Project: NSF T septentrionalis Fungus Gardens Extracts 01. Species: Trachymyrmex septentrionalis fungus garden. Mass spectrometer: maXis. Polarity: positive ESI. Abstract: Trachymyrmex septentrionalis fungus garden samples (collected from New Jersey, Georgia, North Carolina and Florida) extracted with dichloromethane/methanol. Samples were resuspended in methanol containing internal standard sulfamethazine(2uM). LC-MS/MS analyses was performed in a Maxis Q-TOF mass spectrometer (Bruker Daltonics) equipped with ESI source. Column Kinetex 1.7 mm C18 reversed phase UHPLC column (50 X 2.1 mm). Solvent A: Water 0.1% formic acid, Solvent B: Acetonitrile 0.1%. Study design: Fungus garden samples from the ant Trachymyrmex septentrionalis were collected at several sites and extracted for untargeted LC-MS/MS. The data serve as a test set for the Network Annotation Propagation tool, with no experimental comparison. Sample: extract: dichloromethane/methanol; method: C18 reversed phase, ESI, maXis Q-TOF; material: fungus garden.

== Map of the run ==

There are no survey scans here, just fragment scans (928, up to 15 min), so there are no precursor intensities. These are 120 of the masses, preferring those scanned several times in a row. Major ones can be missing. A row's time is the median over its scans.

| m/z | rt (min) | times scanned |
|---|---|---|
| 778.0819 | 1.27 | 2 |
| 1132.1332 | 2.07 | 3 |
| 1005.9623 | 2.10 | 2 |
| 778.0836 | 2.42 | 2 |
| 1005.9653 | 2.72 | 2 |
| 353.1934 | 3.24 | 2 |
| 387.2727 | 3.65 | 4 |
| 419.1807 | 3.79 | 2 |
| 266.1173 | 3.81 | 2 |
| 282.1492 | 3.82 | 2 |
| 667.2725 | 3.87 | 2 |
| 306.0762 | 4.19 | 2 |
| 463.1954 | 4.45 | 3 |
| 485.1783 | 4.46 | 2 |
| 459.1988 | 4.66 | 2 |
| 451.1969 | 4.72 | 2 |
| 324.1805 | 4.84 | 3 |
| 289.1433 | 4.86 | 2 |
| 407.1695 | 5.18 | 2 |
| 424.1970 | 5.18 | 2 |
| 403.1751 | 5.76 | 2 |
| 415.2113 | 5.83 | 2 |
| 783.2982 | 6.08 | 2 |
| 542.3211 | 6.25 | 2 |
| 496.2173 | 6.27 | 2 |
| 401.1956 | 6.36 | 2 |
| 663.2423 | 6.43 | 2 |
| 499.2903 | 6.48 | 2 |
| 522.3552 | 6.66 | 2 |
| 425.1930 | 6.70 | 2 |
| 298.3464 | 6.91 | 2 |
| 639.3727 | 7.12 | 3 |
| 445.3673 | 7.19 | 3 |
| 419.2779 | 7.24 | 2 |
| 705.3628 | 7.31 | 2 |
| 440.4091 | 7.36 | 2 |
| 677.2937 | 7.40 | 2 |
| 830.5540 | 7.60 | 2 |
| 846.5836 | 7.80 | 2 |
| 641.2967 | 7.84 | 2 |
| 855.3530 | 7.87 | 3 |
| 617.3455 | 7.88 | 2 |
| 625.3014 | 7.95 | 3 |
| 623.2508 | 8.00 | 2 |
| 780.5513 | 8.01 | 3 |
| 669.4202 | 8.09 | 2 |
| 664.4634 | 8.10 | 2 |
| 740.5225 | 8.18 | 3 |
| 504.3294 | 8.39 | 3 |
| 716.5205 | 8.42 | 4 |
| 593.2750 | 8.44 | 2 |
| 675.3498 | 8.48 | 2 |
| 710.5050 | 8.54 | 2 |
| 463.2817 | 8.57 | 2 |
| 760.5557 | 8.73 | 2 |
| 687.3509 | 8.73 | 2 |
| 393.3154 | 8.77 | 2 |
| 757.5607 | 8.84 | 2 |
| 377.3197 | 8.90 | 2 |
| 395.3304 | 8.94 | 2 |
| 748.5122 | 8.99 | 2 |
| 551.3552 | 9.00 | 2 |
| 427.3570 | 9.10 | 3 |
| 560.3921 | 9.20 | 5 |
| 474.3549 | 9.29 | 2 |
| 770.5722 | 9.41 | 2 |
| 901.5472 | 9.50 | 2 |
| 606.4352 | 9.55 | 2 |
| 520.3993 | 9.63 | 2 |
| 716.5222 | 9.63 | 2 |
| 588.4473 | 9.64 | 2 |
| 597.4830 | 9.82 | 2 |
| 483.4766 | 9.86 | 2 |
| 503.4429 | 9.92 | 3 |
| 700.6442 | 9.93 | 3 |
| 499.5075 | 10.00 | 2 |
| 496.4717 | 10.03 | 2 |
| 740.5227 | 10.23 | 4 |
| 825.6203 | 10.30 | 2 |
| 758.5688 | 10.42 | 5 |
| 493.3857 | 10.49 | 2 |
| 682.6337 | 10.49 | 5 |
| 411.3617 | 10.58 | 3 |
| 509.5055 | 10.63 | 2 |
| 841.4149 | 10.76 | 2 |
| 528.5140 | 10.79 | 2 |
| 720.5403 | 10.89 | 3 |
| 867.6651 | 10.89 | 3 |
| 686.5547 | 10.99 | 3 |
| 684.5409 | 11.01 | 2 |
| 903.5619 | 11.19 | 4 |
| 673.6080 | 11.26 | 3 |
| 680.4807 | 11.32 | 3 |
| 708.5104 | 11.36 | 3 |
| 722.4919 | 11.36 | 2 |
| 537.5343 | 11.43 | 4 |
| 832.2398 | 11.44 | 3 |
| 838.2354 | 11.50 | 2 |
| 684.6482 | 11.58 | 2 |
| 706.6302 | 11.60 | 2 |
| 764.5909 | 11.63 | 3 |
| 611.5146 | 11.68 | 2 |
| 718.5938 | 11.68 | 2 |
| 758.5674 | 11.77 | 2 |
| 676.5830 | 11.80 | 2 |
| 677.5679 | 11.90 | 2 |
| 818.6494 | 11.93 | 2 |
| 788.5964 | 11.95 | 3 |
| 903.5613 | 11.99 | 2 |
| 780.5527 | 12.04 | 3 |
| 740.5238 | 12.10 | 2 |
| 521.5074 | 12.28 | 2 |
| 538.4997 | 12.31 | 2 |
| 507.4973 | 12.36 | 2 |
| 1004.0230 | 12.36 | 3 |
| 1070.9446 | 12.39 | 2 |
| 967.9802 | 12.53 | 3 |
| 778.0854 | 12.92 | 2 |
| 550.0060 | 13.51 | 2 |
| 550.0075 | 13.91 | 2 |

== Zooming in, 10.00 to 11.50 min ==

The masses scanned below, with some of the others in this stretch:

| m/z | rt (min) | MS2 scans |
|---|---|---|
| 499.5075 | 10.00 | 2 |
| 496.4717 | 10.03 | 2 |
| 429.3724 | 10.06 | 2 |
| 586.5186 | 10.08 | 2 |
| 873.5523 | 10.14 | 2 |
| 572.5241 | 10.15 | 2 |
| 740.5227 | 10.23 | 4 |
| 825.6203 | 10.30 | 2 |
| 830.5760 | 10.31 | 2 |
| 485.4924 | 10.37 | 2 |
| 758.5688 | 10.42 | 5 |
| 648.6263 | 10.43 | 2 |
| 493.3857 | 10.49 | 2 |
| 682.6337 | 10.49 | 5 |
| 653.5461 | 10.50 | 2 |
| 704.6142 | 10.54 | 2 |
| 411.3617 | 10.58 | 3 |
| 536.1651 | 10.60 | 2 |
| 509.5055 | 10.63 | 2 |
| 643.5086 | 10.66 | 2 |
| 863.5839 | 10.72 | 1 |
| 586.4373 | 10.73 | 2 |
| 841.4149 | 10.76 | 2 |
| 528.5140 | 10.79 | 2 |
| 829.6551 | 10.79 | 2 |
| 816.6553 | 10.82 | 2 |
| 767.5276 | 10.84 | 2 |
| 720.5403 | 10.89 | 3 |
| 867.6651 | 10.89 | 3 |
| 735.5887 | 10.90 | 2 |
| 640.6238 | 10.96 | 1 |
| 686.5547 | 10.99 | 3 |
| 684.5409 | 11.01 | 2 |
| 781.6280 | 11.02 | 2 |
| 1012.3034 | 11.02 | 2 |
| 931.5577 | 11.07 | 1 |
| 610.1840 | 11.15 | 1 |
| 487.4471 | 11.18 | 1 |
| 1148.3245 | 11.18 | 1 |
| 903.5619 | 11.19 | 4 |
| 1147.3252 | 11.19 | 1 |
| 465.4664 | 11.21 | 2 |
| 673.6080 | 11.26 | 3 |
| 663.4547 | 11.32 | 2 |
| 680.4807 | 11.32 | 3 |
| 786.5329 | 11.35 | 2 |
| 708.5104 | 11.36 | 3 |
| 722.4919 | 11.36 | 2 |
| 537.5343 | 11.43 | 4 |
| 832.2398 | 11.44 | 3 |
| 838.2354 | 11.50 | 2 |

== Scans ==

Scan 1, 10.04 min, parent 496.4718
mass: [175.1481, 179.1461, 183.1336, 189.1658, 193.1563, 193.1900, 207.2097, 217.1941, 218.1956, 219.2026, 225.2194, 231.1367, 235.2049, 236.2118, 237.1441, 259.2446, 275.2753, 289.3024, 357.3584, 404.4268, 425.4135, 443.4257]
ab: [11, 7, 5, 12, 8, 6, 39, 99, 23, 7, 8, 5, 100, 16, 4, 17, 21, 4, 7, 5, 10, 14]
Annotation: C31H62NO3+; most likely C31H58O3 as [M+NH4]+. No structure assigned.
Assigned peaks: m/z 175.1481 C13H19+; m/z 207.2097 C15H27+; m/z 217.1941 C16H25+; m/z 235.2049 C16H27O+; m/z 425.4135 C31H53+; m/z 443.4257 C31H55O+ (2 H2O + NH3 lost)

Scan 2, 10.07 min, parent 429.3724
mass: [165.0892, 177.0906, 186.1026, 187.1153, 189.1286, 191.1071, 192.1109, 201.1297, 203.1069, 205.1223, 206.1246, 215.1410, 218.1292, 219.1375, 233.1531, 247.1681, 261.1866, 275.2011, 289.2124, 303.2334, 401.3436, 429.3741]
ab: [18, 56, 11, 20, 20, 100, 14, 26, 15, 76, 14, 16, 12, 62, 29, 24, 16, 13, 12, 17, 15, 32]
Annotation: Composition C29H49O2+; not identified further.
Ranked candidates: Cc1c(C)c2c(c(C)c1O)C=CC(C)(CCCC(C)CCCC(C)CCCC(C)C)O2 as [M+H]+ (0.14); Tocopherylquinone, CC1=C(C)C(=O)C(CCC(C)(O)CCCC(C)CCCC(C)CCCC(C)C)=C(C)C1=O as [M+H-H2O]+ (0.04); other (0.82)
Assigned peaks: m/z 177.0906 C11H13O2+; m/z 191.1071 C12H15O2+; m/z 203.1069 C13H15O2+; m/z 205.1223 C13H17O2+; m/z 218.1292 C14H18O2+•; m/z 219.1375 C14H19O2+; m/z 233.1531 C15H21O2+; m/z 247.1681 C16H23O2+; m/z 275.2011 C18H27O2+; m/z 429.3741 C29H49O2+ precursor

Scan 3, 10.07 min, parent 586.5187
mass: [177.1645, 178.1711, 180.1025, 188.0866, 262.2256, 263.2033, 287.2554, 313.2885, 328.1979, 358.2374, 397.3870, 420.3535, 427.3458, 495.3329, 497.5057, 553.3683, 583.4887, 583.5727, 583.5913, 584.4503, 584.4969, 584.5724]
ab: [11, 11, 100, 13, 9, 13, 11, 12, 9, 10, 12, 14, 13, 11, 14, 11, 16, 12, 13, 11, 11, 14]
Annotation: Ion formula probably C38H68NO3+.

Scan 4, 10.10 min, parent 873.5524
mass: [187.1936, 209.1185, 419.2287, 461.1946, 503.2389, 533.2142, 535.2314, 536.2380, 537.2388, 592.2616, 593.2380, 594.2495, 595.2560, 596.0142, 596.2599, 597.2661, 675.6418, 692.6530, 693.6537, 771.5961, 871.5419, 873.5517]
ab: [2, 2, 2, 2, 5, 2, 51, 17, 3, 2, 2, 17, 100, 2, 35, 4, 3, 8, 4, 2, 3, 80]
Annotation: Ion formula probably C54H73N4O6+. This scan alone may not settle the call.
Assigned peaks: m/z 535.2314 C32H31N4O4+; m/z 594.2495 C34H34N4O6+•; m/z 595.2560 C34H35N4O6+; m/z 873.5517 C54H73N4O6+ precursor

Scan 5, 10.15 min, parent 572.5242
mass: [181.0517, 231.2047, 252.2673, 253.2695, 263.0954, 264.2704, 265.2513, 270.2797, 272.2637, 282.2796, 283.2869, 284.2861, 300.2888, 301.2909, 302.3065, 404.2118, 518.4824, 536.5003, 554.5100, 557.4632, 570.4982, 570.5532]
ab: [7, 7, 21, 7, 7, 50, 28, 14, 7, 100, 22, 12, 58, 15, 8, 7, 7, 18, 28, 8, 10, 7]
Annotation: C34H70NO5+; most likely C34H69NO5 as [M+H]+. No structure assigned.
Assigned peaks: m/z 252.2673 C17H34N+; m/z 265.2513 C18H33O+; m/z 270.2797 C17H36NO+; m/z 282.2796 C18H36NO+; m/z 300.2888 C18H38NO2+; m/z 302.3065 C18H40NO2+

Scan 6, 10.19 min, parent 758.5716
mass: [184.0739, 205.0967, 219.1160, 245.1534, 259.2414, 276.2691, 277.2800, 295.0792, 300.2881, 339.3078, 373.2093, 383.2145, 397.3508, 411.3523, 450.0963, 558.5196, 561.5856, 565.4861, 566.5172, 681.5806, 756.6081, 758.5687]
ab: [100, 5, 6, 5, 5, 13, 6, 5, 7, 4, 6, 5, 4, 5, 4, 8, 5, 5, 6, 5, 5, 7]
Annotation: Fragments are those of a phosphatidylcholine. Mass fits PC 34:2, C42H80NO8P, as [M+H]+.
Assigned peaks: m/z 184.0739 C5H15NO4P+; m/z 219.1160 C17H15+; m/z 245.1534 C16H21O2+; m/z 259.2414 C19H31+; m/z 276.2691 C19H34N+; m/z 300.2881 C18H38NO2+; m/z 758.5687 C42H81NO8P+ precursor

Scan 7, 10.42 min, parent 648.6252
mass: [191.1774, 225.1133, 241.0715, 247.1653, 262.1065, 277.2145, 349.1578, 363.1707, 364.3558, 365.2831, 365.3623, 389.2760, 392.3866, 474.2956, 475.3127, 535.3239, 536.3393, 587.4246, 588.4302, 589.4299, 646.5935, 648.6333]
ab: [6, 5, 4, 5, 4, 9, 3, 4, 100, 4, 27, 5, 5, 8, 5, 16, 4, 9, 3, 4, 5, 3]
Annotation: Ion formula probably C42H82NO3+. This scan alone may not settle the call.
Assigned peaks: m/z 364.3558 C24H46NO+; m/z 392.3866 C26H50NO+; m/z 648.6333 C42H82NO3+ precursor

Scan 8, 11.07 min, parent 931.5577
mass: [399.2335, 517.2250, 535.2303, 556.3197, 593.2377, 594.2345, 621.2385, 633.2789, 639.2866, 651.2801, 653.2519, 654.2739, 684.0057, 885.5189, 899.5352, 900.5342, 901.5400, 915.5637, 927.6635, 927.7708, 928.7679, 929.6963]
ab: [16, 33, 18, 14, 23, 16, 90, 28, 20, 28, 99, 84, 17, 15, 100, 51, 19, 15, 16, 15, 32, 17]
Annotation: Precursor loses C2H6O to 885.5189. No formula scored well. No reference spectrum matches.

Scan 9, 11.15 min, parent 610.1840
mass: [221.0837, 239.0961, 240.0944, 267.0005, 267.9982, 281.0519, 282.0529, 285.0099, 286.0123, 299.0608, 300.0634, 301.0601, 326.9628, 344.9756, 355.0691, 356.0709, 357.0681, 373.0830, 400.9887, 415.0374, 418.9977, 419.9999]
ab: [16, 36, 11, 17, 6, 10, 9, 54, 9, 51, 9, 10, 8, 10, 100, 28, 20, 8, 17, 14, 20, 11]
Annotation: Reads as siloxane background ion. This scan alone may not settle the call.

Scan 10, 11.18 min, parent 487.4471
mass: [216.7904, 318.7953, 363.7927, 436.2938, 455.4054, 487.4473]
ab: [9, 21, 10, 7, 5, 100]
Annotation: Ion formula probably C31H60NaO2+. This ion alone may not settle the call.

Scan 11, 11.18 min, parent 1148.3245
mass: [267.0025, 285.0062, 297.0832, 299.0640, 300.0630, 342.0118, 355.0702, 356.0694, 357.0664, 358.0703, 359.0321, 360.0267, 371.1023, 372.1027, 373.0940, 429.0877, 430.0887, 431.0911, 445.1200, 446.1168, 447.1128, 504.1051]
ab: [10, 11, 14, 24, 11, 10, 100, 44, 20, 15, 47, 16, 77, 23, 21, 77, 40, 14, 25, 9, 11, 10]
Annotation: Reads as siloxane background ion.

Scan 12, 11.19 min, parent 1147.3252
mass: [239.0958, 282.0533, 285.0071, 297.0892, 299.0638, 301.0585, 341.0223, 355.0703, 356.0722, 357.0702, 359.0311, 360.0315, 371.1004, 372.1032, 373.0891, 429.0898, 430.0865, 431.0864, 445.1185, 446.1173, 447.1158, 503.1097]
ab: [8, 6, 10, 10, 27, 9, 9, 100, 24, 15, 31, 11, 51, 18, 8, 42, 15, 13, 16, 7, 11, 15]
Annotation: Reads as siloxane background ion.

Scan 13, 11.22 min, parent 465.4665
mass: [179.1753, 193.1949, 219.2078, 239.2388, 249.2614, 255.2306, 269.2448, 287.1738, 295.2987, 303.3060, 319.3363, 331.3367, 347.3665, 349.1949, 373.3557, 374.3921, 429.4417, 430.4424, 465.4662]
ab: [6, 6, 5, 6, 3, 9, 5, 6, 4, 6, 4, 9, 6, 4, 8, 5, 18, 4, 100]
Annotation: Ion formula probably C31H61O2+. This ion alone may not settle the call.

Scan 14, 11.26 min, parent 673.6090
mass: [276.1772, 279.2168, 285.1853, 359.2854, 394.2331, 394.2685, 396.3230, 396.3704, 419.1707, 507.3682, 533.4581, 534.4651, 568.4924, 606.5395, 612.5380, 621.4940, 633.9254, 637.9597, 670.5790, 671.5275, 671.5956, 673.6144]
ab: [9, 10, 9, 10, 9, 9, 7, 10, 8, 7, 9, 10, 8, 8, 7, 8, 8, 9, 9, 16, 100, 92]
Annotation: Formula candidates: C39H81N2O6+, score 0.08. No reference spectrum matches.

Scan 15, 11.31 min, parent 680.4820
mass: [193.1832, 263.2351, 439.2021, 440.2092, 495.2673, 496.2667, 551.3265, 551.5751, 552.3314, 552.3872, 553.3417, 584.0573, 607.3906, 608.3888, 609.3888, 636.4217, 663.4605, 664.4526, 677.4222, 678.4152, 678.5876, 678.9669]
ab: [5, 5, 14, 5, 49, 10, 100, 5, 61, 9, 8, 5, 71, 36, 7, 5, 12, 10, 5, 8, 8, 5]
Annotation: [M+NH4]+ of C42H63O4P, probably Tris(2,4-di-tert-butylphenyl)phosphate, CC(C)(C)c1ccc(OP(=O)(Oc2ccc(C(C)(C)C)cc2C(C)(C)C)Oc2ccc(C(C)(C)C)cc2C(C)(C)C)c(C(C)(C)C)c1. Class: Organic phosphoric acids and derivatives.
Ranked candidates for C42H63O4P [M+NH4]+: Tris(2,4-di-tert-butylphenyl)phosphate, CC(C)(C)c1ccc(OP(=O)(Oc2ccc(C(C)(C)C)cc2C(C)(C)C)Oc2ccc(C(C)(C)C)cc2C(C)(C)C)c(C(C)(C)C)c1 (0.77); other (0.23)
Assigned peaks: m/z 439.2021 C26H32O4P+; m/z 495.2673 C30H40O4P+; m/z 551.3265 C34H48O4P+; m/z 553.3417 C34H50O4P+; m/z 607.3906 C38H56O4P+ (C4H11N lost)

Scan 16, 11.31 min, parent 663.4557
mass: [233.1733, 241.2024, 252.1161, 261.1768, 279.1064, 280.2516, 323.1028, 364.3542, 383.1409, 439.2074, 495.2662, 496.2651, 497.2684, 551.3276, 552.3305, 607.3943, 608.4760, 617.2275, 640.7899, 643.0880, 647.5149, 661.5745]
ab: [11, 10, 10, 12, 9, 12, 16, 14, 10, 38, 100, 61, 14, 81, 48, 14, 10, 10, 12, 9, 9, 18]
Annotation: Elutes with scan 15, and together they fit one molecule, C42H63O4P, as [M+NH4]+ there and [M+H]+ here. That would make the ion C42H64O4P+.

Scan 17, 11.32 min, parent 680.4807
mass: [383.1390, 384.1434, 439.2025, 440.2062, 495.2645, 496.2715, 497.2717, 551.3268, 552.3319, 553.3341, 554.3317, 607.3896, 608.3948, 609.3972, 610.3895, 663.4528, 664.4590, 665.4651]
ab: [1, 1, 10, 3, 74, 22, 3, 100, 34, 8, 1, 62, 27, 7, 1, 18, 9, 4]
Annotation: [M+NH4]+ of C42H63O4P, probably Tris(2,4-di-tert-butylphenyl)phosphate, CC(C)(C)c1ccc(OP(=O)(Oc2ccc(C(C)(C)C)cc2C(C)(C)C)Oc2ccc(C(C)(C)C)cc2C(C)(C)C)c(C(C)(C)C)c1. Class: Organic phosphoric acids and derivatives.
Ranked candidates for C42H63O4P [M+NH4]+: Tris(2,4-di-tert-butylphenyl)phosphate, CC(C)(C)c1ccc(OP(=O)(Oc2ccc(C(C)(C)C)cc2C(C)(C)C)Oc2ccc(C(C)(C)C)cc2C(C)(C)C)c(C(C)(C)C)c1 (0.80); other (0.20)
Assigned peaks: m/z 439.2025 C26H32O4P+; m/z 495.2645 C30H40O4P+; m/z 496.2715 C30H41O4P+•; m/z 551.3268 C34H48O4P+; m/z 607.3896 C38H56O4P+ (C4H11N lost); m/z 663.4528 C42H64O4P+ (NH3 lost)

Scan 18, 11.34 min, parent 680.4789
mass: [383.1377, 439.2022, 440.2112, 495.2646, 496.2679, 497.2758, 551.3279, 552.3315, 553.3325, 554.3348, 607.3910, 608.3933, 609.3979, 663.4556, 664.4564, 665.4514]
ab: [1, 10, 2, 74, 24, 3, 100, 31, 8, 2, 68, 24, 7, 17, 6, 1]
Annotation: [M+NH4]+ of C42H63O4P, probably Tris(2,4-di-tert-butylphenyl)phosphate, CC(C)(C)c1ccc(OP(=O)(Oc2ccc(C(C)(C)C)cc2C(C)(C)C)Oc2ccc(C(C)(C)C)cc2C(C)(C)C)c(C(C)(C)C)c1. Class: Organic phosphoric acids and derivatives.
Ranked candidates for C42H63O4P [M+NH4]+: Tris(2,4-di-tert-butylphenyl)phosphate, CC(C)(C)c1ccc(OP(=O)(Oc2ccc(C(C)(C)C)cc2C(C)(C)C)Oc2ccc(C(C)(C)C)cc2C(C)(C)C)c(C(C)(C)C)c1 (0.80); other (0.20)
Assigned peaks: m/z 439.2022 C26H32O4P+; m/z 495.2646 C30H40O4P+; m/z 551.3279 C34H48O4P+; m/z 607.3910 C38H56O4P+ (C4H11N lost); m/z 663.4556 C42H64O4P+ (NH3 lost)

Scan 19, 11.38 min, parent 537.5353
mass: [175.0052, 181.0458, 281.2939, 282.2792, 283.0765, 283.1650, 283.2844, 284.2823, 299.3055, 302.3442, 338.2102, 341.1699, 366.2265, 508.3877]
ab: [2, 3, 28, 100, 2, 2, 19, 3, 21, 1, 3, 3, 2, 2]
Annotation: [M+H]+ of C34H68N2O2; a weak lead is N-[2-(hexadecanoylamino)ethyl]hexadecanamide, CCCCCCCCCCCCCCCC(=O)NCCNC(=O)CCCCCCCCCCCCCCC or something close to it.
Assigned peaks: m/z 281.2939 C18H37N2+; m/z 282.2792 C18H36NO+; m/z 299.3055 C18H39N2O+

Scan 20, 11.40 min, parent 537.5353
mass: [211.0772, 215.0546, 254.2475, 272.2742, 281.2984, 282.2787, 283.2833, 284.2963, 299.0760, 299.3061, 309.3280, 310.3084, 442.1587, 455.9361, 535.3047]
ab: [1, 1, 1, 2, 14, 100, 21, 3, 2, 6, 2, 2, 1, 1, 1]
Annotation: [M+H]+ of C34H68N2O2; a weak lead is N-[2-(hexadecanoylamino)ethyl]hexadecanamide, CCCCCCCCCCCCCCCC(=O)NCCNC(=O)CCCCCCCCCCCCCCC or something close to it. Class: Fatty Acyls. This scan alone may not settle the call.
Assigned peaks: m/z 282.2787 C18H36NO+; m/z 299.3061 C18H39N2O+

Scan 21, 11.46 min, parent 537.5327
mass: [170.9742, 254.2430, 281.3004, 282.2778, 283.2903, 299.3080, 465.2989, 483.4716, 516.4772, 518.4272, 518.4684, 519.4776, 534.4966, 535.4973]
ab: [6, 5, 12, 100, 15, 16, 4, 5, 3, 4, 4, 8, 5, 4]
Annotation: [M+H]+ of C34H68N2O2; a weak lead is N-[2-(hexadecanoylamino)ethyl]hexadecanamide, CCCCCCCCCCCCCCCC(=O)NCCNC(=O)CCCCCCCCCCCCCCC or something close to it. Class: Fatty Acyls. This scan alone may not settle the call.
Assigned peaks: m/z 282.2778 C18H36NO+

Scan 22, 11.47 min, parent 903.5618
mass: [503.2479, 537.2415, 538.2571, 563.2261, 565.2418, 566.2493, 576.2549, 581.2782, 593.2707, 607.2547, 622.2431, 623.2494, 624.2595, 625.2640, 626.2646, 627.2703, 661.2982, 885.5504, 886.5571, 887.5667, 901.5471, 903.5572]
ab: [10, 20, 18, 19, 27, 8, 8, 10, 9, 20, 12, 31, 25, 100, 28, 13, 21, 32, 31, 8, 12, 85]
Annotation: C55H75N4O7+; most likely C55H74N4O7 as [M+H]+. No structure assigned. This scan alone may not settle the call.
Ranked candidates for C55H74N4O7 [M+H]+: CCC1=C(C)C2=NC1=CC1=C(C)C3=C(O)C(O)(C(=O)OC)C(=C4NC(=CC5=NC(=C2)C(C(C)=O)=C5C)C(C)C4CCC(=O)OCC=C(C)CCCC(C)CCCC(C)CCCC(C)C)C3=N1 (0.05); C=Cc1c(C)c2cc3nc(c4c5nc(cc6[nH]c(cc1[nH]2)c(C)c6CC)C(C)=C5C(=O)OC4(O)C(=O)OC)C(CCC(=O)OCC=C(C)CCCC(C)CCCC(C)CCCC(C)C)C3C (0.05); other (0.90)
Assigned peaks: m/z 503.2479 C25H35N4O7+; m/z 538.2571 C34H36NO5+; m/z 563.2261 C33H31N4O5+; m/z 565.2418 C33H33N4O5+; m/z 581.2782 C36H39NO6+•; m/z 607.2547 C35H35N4O6+; m/z 622.2431 C35H34N4O7+•; m/z 623.2494 C35H35N4O7+; m/z 624.2595 C35H36N4O7+•; m/z 625.2640 C35H37N4O7+; m/z 661.2982 C39H41N4O6+; m/z 885.5504 C55H73N4O6+ (H2O lost); m/z 886.5571 C55H74N4O6+•; m/z 903.5572 C55H75N4O7+ precursor

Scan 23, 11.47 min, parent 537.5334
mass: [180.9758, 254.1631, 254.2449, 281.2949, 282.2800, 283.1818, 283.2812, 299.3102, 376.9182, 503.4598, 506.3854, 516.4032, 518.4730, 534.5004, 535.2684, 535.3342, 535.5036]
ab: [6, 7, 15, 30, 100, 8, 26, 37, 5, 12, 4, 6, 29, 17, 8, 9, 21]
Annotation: Composition C34H69N2O2+; not identified further. This scan alone may not settle the call.

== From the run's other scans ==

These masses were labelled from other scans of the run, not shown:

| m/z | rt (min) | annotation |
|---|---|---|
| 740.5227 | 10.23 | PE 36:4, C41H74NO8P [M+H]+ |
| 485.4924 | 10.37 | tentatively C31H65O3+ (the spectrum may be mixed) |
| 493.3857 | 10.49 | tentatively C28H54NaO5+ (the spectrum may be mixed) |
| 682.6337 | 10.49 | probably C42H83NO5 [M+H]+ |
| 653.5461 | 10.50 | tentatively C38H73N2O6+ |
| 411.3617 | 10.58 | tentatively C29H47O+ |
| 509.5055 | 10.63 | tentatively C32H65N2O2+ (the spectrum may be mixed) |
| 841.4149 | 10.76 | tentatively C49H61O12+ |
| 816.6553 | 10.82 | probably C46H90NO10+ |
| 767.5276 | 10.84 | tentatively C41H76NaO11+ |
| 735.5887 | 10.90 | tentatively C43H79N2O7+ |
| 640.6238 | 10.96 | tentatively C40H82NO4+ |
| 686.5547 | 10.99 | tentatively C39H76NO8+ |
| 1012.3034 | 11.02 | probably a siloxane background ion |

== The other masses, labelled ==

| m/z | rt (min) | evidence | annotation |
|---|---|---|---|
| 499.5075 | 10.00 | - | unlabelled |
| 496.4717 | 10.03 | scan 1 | probably C31H58O3 [M+NH4]+ |
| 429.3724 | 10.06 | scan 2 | C29H49O2+ |
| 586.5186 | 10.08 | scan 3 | tentatively C38H68NO3+ |
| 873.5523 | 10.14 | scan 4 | tentatively C54H73N4O6+ |
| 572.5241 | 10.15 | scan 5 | probably C34H69NO5 [M+H]+ |
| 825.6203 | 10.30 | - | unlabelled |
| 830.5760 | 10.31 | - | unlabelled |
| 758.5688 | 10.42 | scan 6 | PC 34:2, C42H80NO8P [M+H]+ |
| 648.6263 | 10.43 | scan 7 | tentatively C42H82NO3+ |
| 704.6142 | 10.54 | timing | probably [M+Na]+ of the molecule that gives 682.6337 (C42H83NO5) |
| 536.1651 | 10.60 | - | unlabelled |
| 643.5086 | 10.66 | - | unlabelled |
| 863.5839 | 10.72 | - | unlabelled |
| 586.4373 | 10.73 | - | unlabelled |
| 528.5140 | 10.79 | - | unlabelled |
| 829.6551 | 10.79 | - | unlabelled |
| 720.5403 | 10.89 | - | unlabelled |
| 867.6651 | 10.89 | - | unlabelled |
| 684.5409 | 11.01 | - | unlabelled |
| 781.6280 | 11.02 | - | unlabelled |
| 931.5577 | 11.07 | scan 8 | unlabelled |
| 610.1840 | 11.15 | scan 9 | probably a siloxane background ion |
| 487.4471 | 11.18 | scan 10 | tentatively C31H60NaO2+ |
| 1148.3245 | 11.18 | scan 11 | probably a siloxane background ion |
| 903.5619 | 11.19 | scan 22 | probably C55H74N4O7 [M+H]+ |
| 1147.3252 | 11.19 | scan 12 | probably a siloxane background ion |
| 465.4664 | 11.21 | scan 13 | tentatively C31H61O2+ |
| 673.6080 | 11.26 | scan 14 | unlabelled |
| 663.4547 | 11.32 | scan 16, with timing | probably [M+H]+ of the molecule that gives 680.4807 (likely Tris(2,4-di-tert-butylphenyl)phosphate), usually a lab contaminant |
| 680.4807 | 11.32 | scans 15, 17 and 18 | likely Tris(2,4-di-tert-butylphenyl)phosphate, C42H63O4P [M+NH4]+, usually a lab contaminant |
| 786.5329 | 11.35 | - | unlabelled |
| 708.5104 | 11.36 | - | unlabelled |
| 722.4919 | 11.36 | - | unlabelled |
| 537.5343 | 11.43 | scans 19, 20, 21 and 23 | tentatively N-[2-(hexadecanoylamino)ethyl]hexadecanamide or an isomer, C34H68N2O2 [M+H]+, usually a lab contaminant |
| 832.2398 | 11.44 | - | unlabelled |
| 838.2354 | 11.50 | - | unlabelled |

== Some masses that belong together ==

- At 10.49 min, 2 masses probably come from one molecule, C42H83NO5: 682.6337 [M+H]+ and 704.6142 [M+Na]+.
- At 11.32 min, 2 masses probably come from one molecule, likely Tris(2,4-di-tert-butylphenyl)phosphate (C42H63O4P), usually a lab contaminant: 680.4807 [M+NH4]+ and 663.4547 [M+H]+.